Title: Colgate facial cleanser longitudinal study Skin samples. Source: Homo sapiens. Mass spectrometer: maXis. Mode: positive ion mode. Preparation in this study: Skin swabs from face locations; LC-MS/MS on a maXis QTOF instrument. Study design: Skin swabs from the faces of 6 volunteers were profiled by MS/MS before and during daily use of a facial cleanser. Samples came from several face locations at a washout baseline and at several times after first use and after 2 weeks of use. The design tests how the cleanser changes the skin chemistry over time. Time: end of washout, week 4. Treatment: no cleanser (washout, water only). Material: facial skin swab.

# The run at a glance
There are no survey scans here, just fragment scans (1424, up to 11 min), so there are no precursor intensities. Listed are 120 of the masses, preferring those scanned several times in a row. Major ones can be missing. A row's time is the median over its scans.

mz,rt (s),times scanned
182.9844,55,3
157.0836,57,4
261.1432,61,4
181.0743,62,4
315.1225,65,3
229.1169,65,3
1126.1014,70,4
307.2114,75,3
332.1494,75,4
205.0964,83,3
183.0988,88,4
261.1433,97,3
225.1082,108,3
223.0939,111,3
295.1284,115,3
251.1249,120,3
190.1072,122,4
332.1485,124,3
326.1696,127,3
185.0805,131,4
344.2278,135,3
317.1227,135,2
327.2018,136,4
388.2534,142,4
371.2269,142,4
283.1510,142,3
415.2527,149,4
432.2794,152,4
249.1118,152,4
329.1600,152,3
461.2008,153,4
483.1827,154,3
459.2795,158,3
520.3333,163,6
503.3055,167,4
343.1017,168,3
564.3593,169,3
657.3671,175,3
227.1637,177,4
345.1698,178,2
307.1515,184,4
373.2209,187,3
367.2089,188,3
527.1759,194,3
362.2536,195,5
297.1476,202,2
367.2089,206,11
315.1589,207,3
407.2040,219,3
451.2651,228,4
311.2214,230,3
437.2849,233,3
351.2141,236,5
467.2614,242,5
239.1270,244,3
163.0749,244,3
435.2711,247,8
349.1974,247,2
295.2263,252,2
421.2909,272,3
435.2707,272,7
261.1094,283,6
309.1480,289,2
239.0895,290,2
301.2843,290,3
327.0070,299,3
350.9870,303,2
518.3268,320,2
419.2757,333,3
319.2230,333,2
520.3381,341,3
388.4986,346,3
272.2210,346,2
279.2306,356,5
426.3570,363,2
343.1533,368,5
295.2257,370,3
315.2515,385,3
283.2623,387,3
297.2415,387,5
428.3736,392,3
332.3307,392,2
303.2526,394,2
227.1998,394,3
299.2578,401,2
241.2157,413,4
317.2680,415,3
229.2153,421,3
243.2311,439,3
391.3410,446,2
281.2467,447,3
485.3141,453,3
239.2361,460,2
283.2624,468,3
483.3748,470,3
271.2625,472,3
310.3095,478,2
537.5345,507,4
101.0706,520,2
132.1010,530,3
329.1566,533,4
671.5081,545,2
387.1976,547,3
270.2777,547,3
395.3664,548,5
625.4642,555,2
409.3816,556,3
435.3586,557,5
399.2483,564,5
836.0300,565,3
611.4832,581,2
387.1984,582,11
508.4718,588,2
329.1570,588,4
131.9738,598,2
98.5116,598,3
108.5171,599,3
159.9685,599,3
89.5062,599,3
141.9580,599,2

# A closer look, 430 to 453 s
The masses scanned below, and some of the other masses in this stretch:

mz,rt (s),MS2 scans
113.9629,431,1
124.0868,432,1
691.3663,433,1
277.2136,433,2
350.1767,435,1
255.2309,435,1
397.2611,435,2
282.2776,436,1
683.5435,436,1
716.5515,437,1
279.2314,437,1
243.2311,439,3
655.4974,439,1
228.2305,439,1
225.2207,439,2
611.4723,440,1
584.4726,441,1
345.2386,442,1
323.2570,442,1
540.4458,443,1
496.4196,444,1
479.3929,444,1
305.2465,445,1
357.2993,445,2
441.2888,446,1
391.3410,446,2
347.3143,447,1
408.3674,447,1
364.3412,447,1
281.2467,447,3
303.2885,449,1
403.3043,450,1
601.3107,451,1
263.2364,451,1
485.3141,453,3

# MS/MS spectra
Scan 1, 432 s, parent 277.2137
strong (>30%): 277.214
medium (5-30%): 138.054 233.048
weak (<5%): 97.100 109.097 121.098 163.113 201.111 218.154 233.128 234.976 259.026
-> Best ion formula, uncertain: C18H29O2+. This scan alone may not settle the call.

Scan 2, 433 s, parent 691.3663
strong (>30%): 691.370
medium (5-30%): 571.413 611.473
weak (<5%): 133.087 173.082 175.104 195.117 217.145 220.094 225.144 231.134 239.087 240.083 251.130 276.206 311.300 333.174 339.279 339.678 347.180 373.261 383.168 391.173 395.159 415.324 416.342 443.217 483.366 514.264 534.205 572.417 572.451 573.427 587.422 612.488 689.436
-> Best ion formula, uncertain: C35H56NaO12+. This scan alone may not settle the call.

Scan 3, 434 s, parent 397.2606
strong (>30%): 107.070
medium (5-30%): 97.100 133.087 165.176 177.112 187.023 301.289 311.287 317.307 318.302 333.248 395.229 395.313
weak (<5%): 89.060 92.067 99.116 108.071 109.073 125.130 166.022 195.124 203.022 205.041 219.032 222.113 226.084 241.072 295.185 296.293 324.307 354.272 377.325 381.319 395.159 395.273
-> Best ion formula, uncertain: C19H41O6S+.
Structure candidates for C19H40O6S [M+H]+, most likely first:
- CCCCCCCCCCCC(CCS(=O)(=O)O)COCCOCCO, p=0.19
- CCCCCCC(CCCC)COCCOCCOCCCS(=O)(=O)O, p=0.15
- not listed, p=0.66
Annotated peaks:
- m/z 89.060 C4H9O2+
- m/z 97.100 C7H13+
- m/z 99.116 C7H15+
- m/z 107.070 C4H11O3+
- m/z 133.087 C6H13O3+
- m/z 177.112 C8H17O4+
- m/z 333.248 C18H37O3S+ (loss of CH2O2 + H2O)

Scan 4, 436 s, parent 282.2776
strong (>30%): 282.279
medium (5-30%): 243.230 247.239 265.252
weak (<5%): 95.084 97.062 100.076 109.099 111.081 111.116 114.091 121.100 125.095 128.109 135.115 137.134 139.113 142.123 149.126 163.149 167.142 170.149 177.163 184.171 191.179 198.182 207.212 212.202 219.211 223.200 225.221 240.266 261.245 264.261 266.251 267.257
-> Ion formula C18H36NO+; adduct and structure open. This scan alone may not settle the call.

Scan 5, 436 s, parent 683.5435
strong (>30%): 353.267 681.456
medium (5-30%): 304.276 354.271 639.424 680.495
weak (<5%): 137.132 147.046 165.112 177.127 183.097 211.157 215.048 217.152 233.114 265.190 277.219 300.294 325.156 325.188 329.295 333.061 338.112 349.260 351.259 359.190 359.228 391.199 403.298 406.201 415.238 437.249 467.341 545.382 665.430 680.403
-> Best ion formula, uncertain: C38H76NaO8+. This ion alone may not settle the call.

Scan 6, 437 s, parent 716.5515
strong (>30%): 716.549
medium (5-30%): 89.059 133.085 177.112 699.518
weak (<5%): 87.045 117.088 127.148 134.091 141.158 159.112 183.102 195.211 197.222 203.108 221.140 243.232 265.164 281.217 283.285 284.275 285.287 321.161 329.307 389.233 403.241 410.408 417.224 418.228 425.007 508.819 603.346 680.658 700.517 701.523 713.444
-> Best ion formula, uncertain: C36H78NO12+.
Annotated peaks:
- m/z 87.045 C4H7O2+
- m/z 89.059 C4H9O2+
- m/z 127.148 C9H19+
- m/z 133.085 C6H13O3+
- m/z 177.112 C8H17O4+
- m/z 183.102 C10H15O3+
- m/z 195.211 C14H27+
- m/z 221.140 C10H21O5+
- m/z 243.232 C15H31O2+
- m/z 265.164 C12H25O6+
- m/z 389.233 C23H33O5+
- m/z 418.228 C16H36NO11+
- m/z 700.517 C35H74NO12+ (loss of CH4)
- m/z 716.549 C36H78NO12+ precursor

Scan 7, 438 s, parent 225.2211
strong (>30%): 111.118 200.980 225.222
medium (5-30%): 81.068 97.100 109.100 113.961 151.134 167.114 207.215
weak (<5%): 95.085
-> Ion C15H29O+, likely [M+H]+ of C15H28O; structure open.
Structure candidates for C15H28O [M+H]+, most likely first:
- 3S,7,11-Trimethyl-6E,10-dodecadien-1-ol, CC(C)=CCCC(C)=CCCC(C)CCO, p=0.11
- CC1CCC2C(C)(C)CCCC2(C)C1CO, p=0.05
- not listed, p=0.84
Annotated peaks:
- m/z 95.085 C7H11+
- m/z 97.100 C7H13+
- m/z 109.100 C8H13+
- m/z 111.118 C8H15+
- m/z 225.222 C15H29O+ precursor

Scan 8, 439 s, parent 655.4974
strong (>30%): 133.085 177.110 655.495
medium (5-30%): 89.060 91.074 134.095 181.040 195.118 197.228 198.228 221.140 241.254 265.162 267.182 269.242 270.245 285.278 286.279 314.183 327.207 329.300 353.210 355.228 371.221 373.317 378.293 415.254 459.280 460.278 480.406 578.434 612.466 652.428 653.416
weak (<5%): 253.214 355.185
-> Ion C34H71O11+, likely [M+H]+ of C34H70O11; structure open.

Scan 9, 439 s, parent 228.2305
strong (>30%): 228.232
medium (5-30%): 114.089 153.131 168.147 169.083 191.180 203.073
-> Best ion formula, uncertain: C14H30NO+. This scan alone may not settle the call.

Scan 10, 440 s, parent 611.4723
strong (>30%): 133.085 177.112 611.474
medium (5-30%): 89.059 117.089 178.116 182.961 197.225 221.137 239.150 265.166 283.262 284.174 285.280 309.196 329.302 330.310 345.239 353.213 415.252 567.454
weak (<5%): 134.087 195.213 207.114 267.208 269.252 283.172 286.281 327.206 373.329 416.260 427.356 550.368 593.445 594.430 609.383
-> Tentatively CCCCCCCCCCCCCCOCCOCCOCCOCCOCCOCCOCCOCCOCCO or a related isomer (C32H66O10, [M+H]+).
Annotated peaks:
- m/z 89.059 C4H9O2+
- m/z 117.089 C6H13O2+
- m/z 133.085 C6H13O3+
- m/z 177.112 C8H17O4+
- m/z 197.225 C14H29+
- m/z 221.137 C10H21O5+
- m/z 239.150 C10H23O6+
- m/z 265.166 C12H25O6+
- m/z 283.172 C12H27O7+
- m/z 283.262 C18H35O2+
- m/z 285.280 C18H37O2+
- m/z 373.329 C22H45O4+
- m/z 415.252 C18H39O10+
- m/z 611.474 C32H67O10+ precursor

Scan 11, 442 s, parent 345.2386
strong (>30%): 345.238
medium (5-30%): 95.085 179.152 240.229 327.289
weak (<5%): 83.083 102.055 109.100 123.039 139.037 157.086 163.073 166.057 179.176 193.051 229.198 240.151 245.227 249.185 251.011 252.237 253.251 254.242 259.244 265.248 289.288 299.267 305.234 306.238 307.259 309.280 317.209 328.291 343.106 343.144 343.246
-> Ion formula C20H34NaO3+; adduct and structure open. This ion alone may not settle the call.

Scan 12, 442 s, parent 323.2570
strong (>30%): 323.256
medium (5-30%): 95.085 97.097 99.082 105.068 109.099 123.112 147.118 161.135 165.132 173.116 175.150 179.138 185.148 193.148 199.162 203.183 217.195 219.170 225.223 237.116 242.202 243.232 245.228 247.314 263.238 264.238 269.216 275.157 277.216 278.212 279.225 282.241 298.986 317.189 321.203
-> Ion formula C20H35O3+; adduct and structure open.

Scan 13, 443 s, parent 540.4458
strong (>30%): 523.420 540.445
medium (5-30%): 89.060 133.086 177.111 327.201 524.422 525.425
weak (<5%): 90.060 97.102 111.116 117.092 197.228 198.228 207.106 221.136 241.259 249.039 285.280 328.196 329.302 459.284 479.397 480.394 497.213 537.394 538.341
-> Tentatively CCCCCCCCCCCCCCOCCOCCOCCOCCOCCOCCOCCO or a related isomer (C28H58O8, [M+NH4]+).
Annotated peaks:
- m/z 117.092 C6H13O2+
- m/z 285.280 C18H37O2+
- m/z 327.201 C14H31O8+
- m/z 479.397 C26H55O7+ (loss of C2H7NO)
- m/z 523.420 C28H59O8+ (loss of NH3)
- m/z 540.445 C28H62NO8+ precursor

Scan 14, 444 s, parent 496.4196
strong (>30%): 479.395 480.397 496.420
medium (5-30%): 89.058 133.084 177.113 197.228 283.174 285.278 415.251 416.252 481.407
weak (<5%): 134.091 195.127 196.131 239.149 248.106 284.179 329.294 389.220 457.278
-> Tentatively 3,6,9,12,15,18-Hexaoxadotriacontan-1-ol, CCCCCCCCCCCCCCOCCOCCOCCOCCOCCOCCO or a related isomer (C26H54O7, [M+NH4]+).
Annotated peaks:
- m/z 283.174 C12H27O7+
- m/z 479.395 C26H55O7+ (loss of NH3)
- m/z 496.420 C26H58NO7+ precursor

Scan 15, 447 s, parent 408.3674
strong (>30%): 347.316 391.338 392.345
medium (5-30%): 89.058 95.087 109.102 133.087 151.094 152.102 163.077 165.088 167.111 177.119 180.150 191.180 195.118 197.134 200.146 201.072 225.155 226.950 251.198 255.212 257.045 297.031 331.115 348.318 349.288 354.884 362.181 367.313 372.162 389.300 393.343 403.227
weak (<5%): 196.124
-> Best ion formula, uncertain: C22H50NO5+. This ion alone may not settle the call.
Annotated peaks:
- m/z 109.102 C8H13+
- m/z 191.180 C14H23+
- m/z 347.316 C20H43O4+ (loss of C2H7NO)
- m/z 391.338 C22H47O5+ (loss of NH3)

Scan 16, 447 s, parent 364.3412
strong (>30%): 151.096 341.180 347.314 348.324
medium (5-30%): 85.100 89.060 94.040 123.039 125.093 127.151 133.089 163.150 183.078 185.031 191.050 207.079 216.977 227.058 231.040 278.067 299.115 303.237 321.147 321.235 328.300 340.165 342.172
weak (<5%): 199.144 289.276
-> Best ion formula, uncertain: C20H46NO4+.
Structure candidates for C20H42O4 [M+NH4]+, most likely first:
- 2-[2-(2-tetradecoxyethoxy)ethoxy]ethanol, CCCCCCCCCCCCCCOCCOCCOCCO, p=0.20
- not listed, p=0.80
Annotated peaks:
- m/z 85.100 C6H13+
- m/z 151.096 C6H15O4+
- m/z 347.314 C20H43O4+ (loss of NH3)

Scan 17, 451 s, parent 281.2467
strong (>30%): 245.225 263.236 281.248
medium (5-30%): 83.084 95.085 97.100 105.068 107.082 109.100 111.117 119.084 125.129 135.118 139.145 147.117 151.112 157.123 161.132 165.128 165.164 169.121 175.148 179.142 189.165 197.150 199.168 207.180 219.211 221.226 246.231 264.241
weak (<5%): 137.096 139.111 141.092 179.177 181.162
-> Ion C18H33O2+, likely [M+H]+ of C18H32O2; structure open.
Annotated peaks:
- m/z 83.084 C6H11+
- m/z 95.085 C7H11+
- m/z 97.100 C7H13+
- m/z 105.068 C8H9+
- m/z 109.100 C8H13+
- m/z 111.117 C8H15+
- m/z 135.118 C10H15+
- m/z 137.096 C9H13O+
- m/z 139.111 C9H15O+
- m/z 147.117 C11H15+
- m/z 151.112 C10H15O+
- m/z 157.123 C9H17O2+
- m/z 165.128 C11H17O+
- m/z 165.164 C12H21+
- m/z 169.121 C10H17O2+
- m/z 179.142 C12H19O+
- m/z 199.168 C12H23O2+ (loss of C6H10)
- m/z 219.211 C16H27+ (loss of C2H6O2)
- m/z 221.226 C16H29+ (loss of C2H4O2)
- m/z 245.225 C18H29+ (loss of 2 H2O)
- m/z 263.236 C18H31O+ (loss of H2O)
- m/z 281.248 C18H33O2+ precursor

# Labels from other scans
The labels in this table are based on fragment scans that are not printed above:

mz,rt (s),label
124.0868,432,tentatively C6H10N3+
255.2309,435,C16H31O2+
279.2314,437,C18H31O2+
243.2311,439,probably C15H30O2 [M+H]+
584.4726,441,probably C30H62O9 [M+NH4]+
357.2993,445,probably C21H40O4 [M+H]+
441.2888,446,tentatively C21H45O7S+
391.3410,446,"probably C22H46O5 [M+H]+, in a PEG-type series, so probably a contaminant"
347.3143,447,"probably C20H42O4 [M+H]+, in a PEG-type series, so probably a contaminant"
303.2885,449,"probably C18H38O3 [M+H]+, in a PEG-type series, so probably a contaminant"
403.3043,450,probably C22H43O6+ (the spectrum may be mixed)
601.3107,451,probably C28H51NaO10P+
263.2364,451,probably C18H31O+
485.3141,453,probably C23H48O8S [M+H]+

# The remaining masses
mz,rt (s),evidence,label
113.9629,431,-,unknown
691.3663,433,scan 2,tentatively C35H56NaO12+
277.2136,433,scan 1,tentatively C18H29O2+
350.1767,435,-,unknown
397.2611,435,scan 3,tentatively C19H41O6S+
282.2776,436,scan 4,probably C18H36NO+
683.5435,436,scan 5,tentatively C38H76NaO8+
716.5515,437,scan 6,tentatively C36H78NO12+
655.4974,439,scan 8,probably C34H70O11 [M+H]+
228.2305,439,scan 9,tentatively C14H30NO+
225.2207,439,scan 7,probably C15H28O [M+H]+
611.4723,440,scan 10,"tentatively CCCCCCCCCCCCCCOCCOCCOCCOCCOCCOCCOCCOCCOCCO or an isomer, C32H66O10 [M+H]+, usually a lab contaminant"
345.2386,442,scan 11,probably C20H34NaO3+
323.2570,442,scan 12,probably C20H35O3+
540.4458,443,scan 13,"tentatively CCCCCCCCCCCCCCOCCOCCOCCOCCOCCOCCOCCO or an isomer, C28H58O8 [M+NH4]+, usually a lab contaminant"
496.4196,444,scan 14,"tentatively 3,6,9,12,15,18-Hexaoxadotriacontan-1-ol or an isomer, C26H54O7 [M+NH4]+, usually a lab contaminant"
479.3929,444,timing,"probably [M+H]+ of the molecule that gives 496.4196 (tentatively 3,6,9,12,15,18-Hexaoxadotriacontan-1-ol or an isomer), usually a lab contaminant"
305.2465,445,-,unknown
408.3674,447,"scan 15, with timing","probably [M+NH4]+ of the molecule that gives 391.3410 (C22H46O5), in a PEG-type series, so probably a contaminant"
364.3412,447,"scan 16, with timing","probably [M+NH4]+ of the molecule that gives 347.3143 (C20H42O4), in a PEG-type series, so probably a contaminant"
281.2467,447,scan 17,probably C18H32O2 [M+H]+

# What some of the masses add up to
- At 444 s, 2 masses probably come from one molecule, tentatively 3,6,9,12,15,18-Hexaoxadotriacontan-1-ol or an isomer (C26H54O7), usually a lab contaminant: 496.4196 [M+NH4]+ and 479.3929 [M+H]+.
- At 446 s, 2 masses probably come from one molecule, C22H46O5, in a PEG-type series, so probably a contaminant: 391.3410 [M+H]+ and 408.3674 [M+NH4]+.
- At 447 s, 2 masses probably come from one molecule, C20H42O4, in a PEG-type series, so probably a contaminant: 347.3143 [M+H]+ and 364.3412 [M+NH4]+.